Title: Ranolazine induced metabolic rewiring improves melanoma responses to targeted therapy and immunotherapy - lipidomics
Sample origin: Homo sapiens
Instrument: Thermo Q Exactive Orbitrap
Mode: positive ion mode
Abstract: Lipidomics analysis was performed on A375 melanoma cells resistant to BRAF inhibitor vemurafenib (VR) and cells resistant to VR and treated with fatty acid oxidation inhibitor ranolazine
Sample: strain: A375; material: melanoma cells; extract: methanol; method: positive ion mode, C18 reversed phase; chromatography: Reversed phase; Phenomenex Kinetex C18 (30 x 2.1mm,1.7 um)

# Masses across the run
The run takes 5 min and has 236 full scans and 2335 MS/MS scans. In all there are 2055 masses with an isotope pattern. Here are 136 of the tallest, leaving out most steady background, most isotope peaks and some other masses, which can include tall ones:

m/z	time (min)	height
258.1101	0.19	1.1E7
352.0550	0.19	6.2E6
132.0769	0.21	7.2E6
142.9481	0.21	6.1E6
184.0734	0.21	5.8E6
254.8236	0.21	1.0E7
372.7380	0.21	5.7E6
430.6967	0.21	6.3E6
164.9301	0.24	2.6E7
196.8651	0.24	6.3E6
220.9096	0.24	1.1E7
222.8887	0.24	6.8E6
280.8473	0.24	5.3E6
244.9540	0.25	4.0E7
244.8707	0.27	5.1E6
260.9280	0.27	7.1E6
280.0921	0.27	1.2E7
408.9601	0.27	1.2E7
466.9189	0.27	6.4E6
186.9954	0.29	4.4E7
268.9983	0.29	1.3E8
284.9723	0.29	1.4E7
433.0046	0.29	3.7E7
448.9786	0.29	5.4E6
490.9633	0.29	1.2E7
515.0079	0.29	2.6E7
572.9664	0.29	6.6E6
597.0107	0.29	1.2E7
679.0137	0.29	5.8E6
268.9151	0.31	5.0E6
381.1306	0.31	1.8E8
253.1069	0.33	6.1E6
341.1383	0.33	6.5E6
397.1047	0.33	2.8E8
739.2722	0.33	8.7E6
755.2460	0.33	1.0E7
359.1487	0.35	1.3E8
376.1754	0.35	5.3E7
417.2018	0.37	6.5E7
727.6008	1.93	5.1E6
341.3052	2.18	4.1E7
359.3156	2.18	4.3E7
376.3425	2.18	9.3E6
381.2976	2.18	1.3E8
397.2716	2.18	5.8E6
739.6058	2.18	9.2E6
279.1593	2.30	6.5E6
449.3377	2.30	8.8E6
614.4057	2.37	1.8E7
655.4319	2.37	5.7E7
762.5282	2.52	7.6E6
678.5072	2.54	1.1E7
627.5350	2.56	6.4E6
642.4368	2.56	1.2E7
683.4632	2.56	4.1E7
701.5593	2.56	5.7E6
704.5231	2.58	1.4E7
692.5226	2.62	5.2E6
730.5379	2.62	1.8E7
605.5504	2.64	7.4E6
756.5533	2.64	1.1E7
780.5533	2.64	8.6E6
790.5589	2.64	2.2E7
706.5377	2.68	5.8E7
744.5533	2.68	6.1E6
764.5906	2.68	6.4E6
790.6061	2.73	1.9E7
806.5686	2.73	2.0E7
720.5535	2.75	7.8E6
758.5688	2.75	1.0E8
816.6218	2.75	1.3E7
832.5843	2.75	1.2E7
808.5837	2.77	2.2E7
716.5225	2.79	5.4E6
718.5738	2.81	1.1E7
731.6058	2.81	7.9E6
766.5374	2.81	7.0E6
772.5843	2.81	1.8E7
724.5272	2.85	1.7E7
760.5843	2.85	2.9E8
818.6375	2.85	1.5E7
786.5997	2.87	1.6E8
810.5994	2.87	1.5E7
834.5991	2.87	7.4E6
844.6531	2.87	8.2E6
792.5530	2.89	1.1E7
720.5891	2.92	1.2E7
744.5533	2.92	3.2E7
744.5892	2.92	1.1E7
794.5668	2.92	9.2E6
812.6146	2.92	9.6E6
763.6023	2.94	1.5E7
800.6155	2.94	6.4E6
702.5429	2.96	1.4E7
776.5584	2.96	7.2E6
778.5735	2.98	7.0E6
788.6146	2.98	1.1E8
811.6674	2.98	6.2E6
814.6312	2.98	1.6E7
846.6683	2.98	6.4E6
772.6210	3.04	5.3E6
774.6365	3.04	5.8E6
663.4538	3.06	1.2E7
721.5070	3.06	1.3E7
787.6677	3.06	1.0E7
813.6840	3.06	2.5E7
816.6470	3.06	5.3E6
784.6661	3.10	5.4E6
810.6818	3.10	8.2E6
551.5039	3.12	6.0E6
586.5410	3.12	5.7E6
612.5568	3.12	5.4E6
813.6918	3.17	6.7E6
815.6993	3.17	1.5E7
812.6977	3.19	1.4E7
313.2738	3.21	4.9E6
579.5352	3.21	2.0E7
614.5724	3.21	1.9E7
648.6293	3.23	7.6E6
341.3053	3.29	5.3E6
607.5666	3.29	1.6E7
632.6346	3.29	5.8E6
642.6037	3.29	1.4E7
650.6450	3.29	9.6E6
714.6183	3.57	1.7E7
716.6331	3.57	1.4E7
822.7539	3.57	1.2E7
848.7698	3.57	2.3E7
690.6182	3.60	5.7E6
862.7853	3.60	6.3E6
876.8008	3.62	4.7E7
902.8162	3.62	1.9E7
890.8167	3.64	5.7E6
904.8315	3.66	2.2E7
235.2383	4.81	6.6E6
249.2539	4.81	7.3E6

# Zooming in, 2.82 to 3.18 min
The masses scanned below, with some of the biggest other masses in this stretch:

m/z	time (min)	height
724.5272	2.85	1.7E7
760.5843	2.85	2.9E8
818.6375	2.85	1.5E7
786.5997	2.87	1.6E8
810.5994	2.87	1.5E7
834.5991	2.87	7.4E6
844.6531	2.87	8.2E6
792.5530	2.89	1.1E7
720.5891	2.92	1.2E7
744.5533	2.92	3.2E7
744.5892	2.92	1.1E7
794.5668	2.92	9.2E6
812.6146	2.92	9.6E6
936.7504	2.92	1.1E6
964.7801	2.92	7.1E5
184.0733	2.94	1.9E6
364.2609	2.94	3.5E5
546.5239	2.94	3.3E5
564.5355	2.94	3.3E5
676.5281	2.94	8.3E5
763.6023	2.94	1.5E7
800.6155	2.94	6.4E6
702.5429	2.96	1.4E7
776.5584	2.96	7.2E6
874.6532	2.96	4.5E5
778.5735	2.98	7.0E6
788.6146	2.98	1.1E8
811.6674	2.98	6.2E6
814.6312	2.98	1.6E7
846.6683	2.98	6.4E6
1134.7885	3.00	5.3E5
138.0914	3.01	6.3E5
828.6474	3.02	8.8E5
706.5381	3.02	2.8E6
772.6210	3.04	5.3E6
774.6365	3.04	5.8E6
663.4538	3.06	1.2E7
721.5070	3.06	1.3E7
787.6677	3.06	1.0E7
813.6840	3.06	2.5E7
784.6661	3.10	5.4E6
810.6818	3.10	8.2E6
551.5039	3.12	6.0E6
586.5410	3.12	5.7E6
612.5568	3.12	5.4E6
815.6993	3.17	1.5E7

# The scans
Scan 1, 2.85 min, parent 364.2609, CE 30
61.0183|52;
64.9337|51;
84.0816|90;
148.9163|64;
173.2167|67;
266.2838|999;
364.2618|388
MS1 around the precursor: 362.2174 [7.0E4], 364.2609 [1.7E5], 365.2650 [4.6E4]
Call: Tentative composition C18H39NO4P+.

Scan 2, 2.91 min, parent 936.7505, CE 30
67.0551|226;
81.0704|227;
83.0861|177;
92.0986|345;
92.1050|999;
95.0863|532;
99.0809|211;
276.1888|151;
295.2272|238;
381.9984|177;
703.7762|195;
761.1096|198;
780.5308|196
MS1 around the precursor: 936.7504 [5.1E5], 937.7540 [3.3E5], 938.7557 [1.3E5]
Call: By mass alone: 99.0809 C6H11O+, 95.0863 C7H11+, 83.0861 C6H11+, 81.0704 C6H9+, 67.0551 C5H7+. No formula scored well. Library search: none.

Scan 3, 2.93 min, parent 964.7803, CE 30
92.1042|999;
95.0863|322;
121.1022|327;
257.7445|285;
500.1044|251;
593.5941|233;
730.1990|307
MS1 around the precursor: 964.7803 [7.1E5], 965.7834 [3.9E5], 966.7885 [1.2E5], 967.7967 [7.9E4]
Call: By mass alone: 121.1022 C9H13+, 95.0863 C7H11+. No formula scored well. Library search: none.

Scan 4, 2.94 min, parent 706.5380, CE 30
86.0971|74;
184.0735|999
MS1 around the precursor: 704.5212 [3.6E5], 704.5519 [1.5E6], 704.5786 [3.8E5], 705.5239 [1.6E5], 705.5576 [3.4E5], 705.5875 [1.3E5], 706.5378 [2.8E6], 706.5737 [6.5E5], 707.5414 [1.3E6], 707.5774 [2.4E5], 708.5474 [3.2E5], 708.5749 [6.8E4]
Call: Level 3: PC 30:0 | C38H76NO8P | [M+H]+. Sum composition; the individual chains are not resolved.
Peak formulas, by exact mass:
- m/z 86.0971 C5H12N+
- m/z 184.0735 C5H15NO4P+

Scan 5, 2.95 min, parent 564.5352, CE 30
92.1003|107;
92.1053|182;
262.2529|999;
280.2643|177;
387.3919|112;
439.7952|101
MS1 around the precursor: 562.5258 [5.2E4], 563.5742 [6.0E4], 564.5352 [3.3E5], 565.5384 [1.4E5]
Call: Ion formula C36H70NO3+; adduct and structure open.

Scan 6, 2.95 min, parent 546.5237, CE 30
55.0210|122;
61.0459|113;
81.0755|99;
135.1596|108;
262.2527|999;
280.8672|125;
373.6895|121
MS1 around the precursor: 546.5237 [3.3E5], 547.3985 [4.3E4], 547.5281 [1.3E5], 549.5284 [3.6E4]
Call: Tentative composition C36H68NO2+. A better scan would help confirm this.

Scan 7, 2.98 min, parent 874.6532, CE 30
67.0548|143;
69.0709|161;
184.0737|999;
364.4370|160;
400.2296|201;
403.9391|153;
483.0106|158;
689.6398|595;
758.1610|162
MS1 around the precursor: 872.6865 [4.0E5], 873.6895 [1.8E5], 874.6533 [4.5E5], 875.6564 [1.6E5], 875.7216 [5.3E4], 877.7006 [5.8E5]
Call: Likely formula C48H92NO10P ([M+H]+, ion C48H93NO10P+). (p = 0.82). Class: Glycerophospholipids.
Peak formulas, by exact mass:
- m/z 67.0548 C5H7+
- m/z 69.0709 C5H9+
- m/z 184.0737 C5H15NO4P+
- m/z 400.2296 C27H30NO2+

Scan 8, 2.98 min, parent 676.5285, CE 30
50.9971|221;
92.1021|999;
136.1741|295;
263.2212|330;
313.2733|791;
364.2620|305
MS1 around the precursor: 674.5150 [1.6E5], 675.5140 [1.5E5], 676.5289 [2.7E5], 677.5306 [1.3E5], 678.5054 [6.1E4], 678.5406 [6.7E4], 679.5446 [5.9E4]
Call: Tentative composition C37H75NO7P+. Much of the strong signal is not assigned to this ion.

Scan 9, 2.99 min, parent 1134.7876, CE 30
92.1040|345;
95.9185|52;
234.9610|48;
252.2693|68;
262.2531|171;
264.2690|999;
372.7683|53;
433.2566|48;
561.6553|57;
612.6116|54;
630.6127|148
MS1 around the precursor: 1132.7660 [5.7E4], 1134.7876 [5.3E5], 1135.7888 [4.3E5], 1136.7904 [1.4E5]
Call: Ion formula C60H112NO18+; adduct and structure open. A better scan would help confirm this.

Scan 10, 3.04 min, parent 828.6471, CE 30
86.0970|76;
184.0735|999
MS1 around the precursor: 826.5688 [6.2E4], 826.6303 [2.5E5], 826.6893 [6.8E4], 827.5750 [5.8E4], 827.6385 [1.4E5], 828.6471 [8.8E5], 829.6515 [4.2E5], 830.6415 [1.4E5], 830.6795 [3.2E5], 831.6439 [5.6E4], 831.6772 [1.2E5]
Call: Ion formula C47H91NO8P+; adduct and structure open. (p = 1.00). Class: Glycerophospholipids.
Peak formulas, by exact mass:
- m/z 86.0970 C5H12N+
- m/z 184.0735 C5H15NO4P+

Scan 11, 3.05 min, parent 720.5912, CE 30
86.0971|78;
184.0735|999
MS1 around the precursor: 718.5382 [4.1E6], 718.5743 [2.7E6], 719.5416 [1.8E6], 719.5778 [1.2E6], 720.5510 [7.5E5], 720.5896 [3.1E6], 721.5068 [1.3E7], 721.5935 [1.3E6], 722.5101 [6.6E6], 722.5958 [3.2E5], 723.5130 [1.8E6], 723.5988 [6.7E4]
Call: [M+H]+ of PC O-32:0, C40H82NO7P (rule-based lipid annotation).
Peak formulas, by exact mass:
- m/z 86.0971 C5H12N+
- m/z 184.0735 C5H15NO4P+

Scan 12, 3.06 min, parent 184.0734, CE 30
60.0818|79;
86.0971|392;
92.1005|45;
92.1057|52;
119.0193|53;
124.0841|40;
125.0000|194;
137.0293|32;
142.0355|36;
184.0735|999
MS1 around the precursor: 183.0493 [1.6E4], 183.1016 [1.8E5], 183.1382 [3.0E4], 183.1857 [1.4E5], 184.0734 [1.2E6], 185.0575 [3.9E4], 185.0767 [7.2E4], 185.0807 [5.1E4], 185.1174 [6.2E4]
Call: Ion formula C5H15NO4P+; adduct and structure open. May be an in-source fragment. (p = 1.00).
Peak formulas, by exact mass:
- m/z 60.0818 C3H10N+
- m/z 86.0971 C5H12N+ (H3PO4 lost)
- m/z 125.0000 C2H6O4P+ (C3H9N lost)
- m/z 184.0735 C5H15NO4P+ precursor

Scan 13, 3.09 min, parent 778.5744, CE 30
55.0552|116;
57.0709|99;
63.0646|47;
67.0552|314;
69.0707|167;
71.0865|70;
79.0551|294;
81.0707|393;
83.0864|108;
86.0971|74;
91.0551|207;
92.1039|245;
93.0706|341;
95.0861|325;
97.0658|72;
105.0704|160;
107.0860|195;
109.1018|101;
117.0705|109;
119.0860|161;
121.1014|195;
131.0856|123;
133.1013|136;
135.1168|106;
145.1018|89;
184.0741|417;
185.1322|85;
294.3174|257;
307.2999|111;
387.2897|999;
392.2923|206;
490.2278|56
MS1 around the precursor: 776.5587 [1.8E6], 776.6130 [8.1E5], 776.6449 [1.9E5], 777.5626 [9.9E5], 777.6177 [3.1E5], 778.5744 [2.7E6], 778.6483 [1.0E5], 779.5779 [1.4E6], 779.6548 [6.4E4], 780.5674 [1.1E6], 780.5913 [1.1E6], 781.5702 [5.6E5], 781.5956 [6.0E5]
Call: Ion formula C45H81NO7P+; adduct and structure open. (p = 1.00). Class: Glycerophospholipids.
Peak formulas, by exact mass:
- m/z 55.0552 C4H7+
- m/z 57.0709 C4H9+
- m/z 67.0552 C5H7+
- m/z 69.0707 C5H9+
- m/z 71.0865 C5H11+
- m/z 79.0551 C6H7+
- m/z 81.0707 C6H9+
- m/z 83.0864 C6H11+
- m/z 86.0971 C5H12N+
- m/z 91.0551 C7H7+
- m/z 93.0706 C7H9+
- m/z 95.0861 C7H11+
- m/z 97.0658 C6H9O+
- m/z 105.0704 C8H9+
- m/z 107.0860 C8H11+
- m/z 109.1018 C8H13+
- m/z 117.0705 C9H9+
- m/z 119.0860 C9H11+
- m/z 121.1014 C9H13+
- m/z 131.0856 C10H11+
- m/z 133.1013 C10H13+
- m/z 135.1168 C10H15+
- m/z 145.1018 C11H13+
- m/z 184.0741 C5H15NO4P+
- m/z 294.3174 C20H40N+

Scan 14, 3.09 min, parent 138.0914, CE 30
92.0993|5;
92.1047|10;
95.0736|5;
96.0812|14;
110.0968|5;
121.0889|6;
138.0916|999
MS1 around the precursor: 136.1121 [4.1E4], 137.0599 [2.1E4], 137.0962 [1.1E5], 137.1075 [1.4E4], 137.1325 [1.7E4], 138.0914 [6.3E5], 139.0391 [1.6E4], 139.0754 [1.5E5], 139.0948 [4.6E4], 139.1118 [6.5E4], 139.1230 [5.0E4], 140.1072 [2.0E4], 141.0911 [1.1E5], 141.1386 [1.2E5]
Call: Ion formula C8H12NO+; adduct and structure open. (p = 0.99).
Peak formulas, by exact mass:
- m/z 96.0812 C6H10N+ (C2H2O lost)
- m/z 110.0968 C7H12N+ (CO lost)
- m/z 121.0889 C8H11N+•
- m/z 138.0916 C8H12NO+ precursor

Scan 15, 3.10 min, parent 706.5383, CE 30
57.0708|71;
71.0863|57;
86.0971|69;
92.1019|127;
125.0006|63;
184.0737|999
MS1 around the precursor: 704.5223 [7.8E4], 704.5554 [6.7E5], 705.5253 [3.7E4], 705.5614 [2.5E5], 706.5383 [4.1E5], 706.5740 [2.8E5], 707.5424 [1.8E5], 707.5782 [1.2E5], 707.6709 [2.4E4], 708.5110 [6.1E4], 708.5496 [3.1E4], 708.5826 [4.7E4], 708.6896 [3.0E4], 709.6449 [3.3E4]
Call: Level 3: PC 30:0 | C38H76NO8P | [M+H]+.
Peak formulas, by exact mass:
- m/z 57.0708 C4H9+
- m/z 71.0863 C5H11+
- m/z 86.0971 C5H12N+
- m/z 125.0006 C2H6O4P+
- m/z 184.0737 C5H15NO4P+

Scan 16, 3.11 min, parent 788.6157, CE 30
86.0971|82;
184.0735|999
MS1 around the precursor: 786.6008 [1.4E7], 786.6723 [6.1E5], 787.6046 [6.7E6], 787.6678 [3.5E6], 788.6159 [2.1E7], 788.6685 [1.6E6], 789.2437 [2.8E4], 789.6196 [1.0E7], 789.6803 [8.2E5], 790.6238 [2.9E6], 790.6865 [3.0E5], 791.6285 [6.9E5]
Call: [M+H]+ of PC 36:1, C44H86NO8P (rule-based lipid annotation). Sum composition; the individual chains are not resolved.
Peak formulas, by exact mass:
- m/z 86.0971 C5H12N+
- m/z 184.0735 C5H15NO4P+

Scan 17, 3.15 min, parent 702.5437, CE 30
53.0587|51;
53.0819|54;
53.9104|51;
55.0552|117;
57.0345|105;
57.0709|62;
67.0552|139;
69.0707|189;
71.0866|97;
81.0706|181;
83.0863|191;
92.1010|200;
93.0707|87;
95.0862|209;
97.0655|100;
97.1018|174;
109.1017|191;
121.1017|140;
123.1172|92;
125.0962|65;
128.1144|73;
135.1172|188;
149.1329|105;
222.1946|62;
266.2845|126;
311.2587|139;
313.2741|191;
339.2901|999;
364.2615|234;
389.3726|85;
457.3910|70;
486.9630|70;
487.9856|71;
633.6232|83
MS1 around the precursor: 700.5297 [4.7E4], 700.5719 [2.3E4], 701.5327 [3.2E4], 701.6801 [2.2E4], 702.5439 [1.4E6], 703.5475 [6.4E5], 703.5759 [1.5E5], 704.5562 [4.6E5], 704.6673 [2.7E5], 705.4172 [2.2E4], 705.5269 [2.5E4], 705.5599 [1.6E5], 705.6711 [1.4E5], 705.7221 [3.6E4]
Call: Ion formula C39H77NO7P+; adduct and structure open. (p = 0.99). Class: Glycerophospholipids.
Peak formulas, by exact mass:
- m/z 55.0552 C4H7+
- m/z 57.0345 C3H5O+
- m/z 57.0709 C4H9+
- m/z 67.0552 C5H7+
- m/z 69.0707 C5H9+
- m/z 71.0866 C5H11+
- m/z 81.0706 C6H9+
- m/z 83.0863 C6H11+
- m/z 93.0707 C7H9+
- m/z 95.0862 C7H11+
- m/z 97.0655 C6H9O+
- m/z 97.1018 C7H13+
- m/z 109.1017 C8H13+
- m/z 121.1017 C9H13+
- m/z 123.1172 C9H15+
- m/z 125.0962 C8H13O+
- m/z 135.1172 C10H15+
- m/z 149.1329 C11H17+
- m/z 311.2587 C19H35O3+
- m/z 339.2901 C21H39O3+
- m/z 364.2615 C22H36O4+•

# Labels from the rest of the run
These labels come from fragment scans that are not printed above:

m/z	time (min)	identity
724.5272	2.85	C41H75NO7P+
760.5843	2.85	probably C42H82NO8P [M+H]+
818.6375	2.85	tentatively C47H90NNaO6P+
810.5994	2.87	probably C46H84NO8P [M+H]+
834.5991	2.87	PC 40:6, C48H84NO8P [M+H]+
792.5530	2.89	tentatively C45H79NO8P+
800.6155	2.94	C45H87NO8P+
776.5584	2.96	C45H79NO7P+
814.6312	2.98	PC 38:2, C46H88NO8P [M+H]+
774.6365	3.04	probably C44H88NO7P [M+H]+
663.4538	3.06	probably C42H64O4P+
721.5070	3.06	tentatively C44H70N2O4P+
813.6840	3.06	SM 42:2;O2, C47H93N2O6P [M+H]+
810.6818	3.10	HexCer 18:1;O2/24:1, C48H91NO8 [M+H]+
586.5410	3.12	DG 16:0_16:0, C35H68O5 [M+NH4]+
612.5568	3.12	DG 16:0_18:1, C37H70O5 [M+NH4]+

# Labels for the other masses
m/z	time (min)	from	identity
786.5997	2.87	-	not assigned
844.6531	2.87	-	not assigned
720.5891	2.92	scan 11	PC O-32:0, C40H82NO7P [M+H]+
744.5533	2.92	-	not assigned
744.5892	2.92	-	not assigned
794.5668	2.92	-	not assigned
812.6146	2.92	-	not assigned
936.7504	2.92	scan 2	not assigned
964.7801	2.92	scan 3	not assigned
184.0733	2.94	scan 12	C5H15NO4P+
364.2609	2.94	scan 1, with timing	C18H39NO4P+, probably an in-source fragment of the molecule that gives 702.5429 (C39H77NO7P+)
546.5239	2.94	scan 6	tentatively C36H68NO2+
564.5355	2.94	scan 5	probably C36H70NO3+
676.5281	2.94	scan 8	tentatively C37H75NO7P+ (the spectrum may be mixed)
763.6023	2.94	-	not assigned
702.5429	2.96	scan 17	C39H77NO7P+
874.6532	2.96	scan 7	probably C48H92NO10P [M+H]+
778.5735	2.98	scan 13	C45H81NO7P+
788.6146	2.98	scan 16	PC 36:1, C44H86NO8P [M+H]+
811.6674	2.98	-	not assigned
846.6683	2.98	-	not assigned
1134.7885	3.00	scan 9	probably C60H112NO18+
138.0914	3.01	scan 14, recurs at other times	C8H12NO+ (perhaps background, or a peak's tail)
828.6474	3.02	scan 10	C47H91NO8P+
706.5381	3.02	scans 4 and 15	PC 30:0, C38H76NO8P [M+H]+
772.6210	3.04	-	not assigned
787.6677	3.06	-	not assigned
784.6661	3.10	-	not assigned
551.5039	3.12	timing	probably [M+H-H2O]+ of the molecule that gives 586.5410 (DG 16:0_16:0)
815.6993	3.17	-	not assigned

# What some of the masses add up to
- At 3.12 min, 2 masses probably come from one molecule, DG 16:0_16:0 (C35H68O5): 586.5410 [M+NH4]+ and 551.5039 [M+H-H2O]+.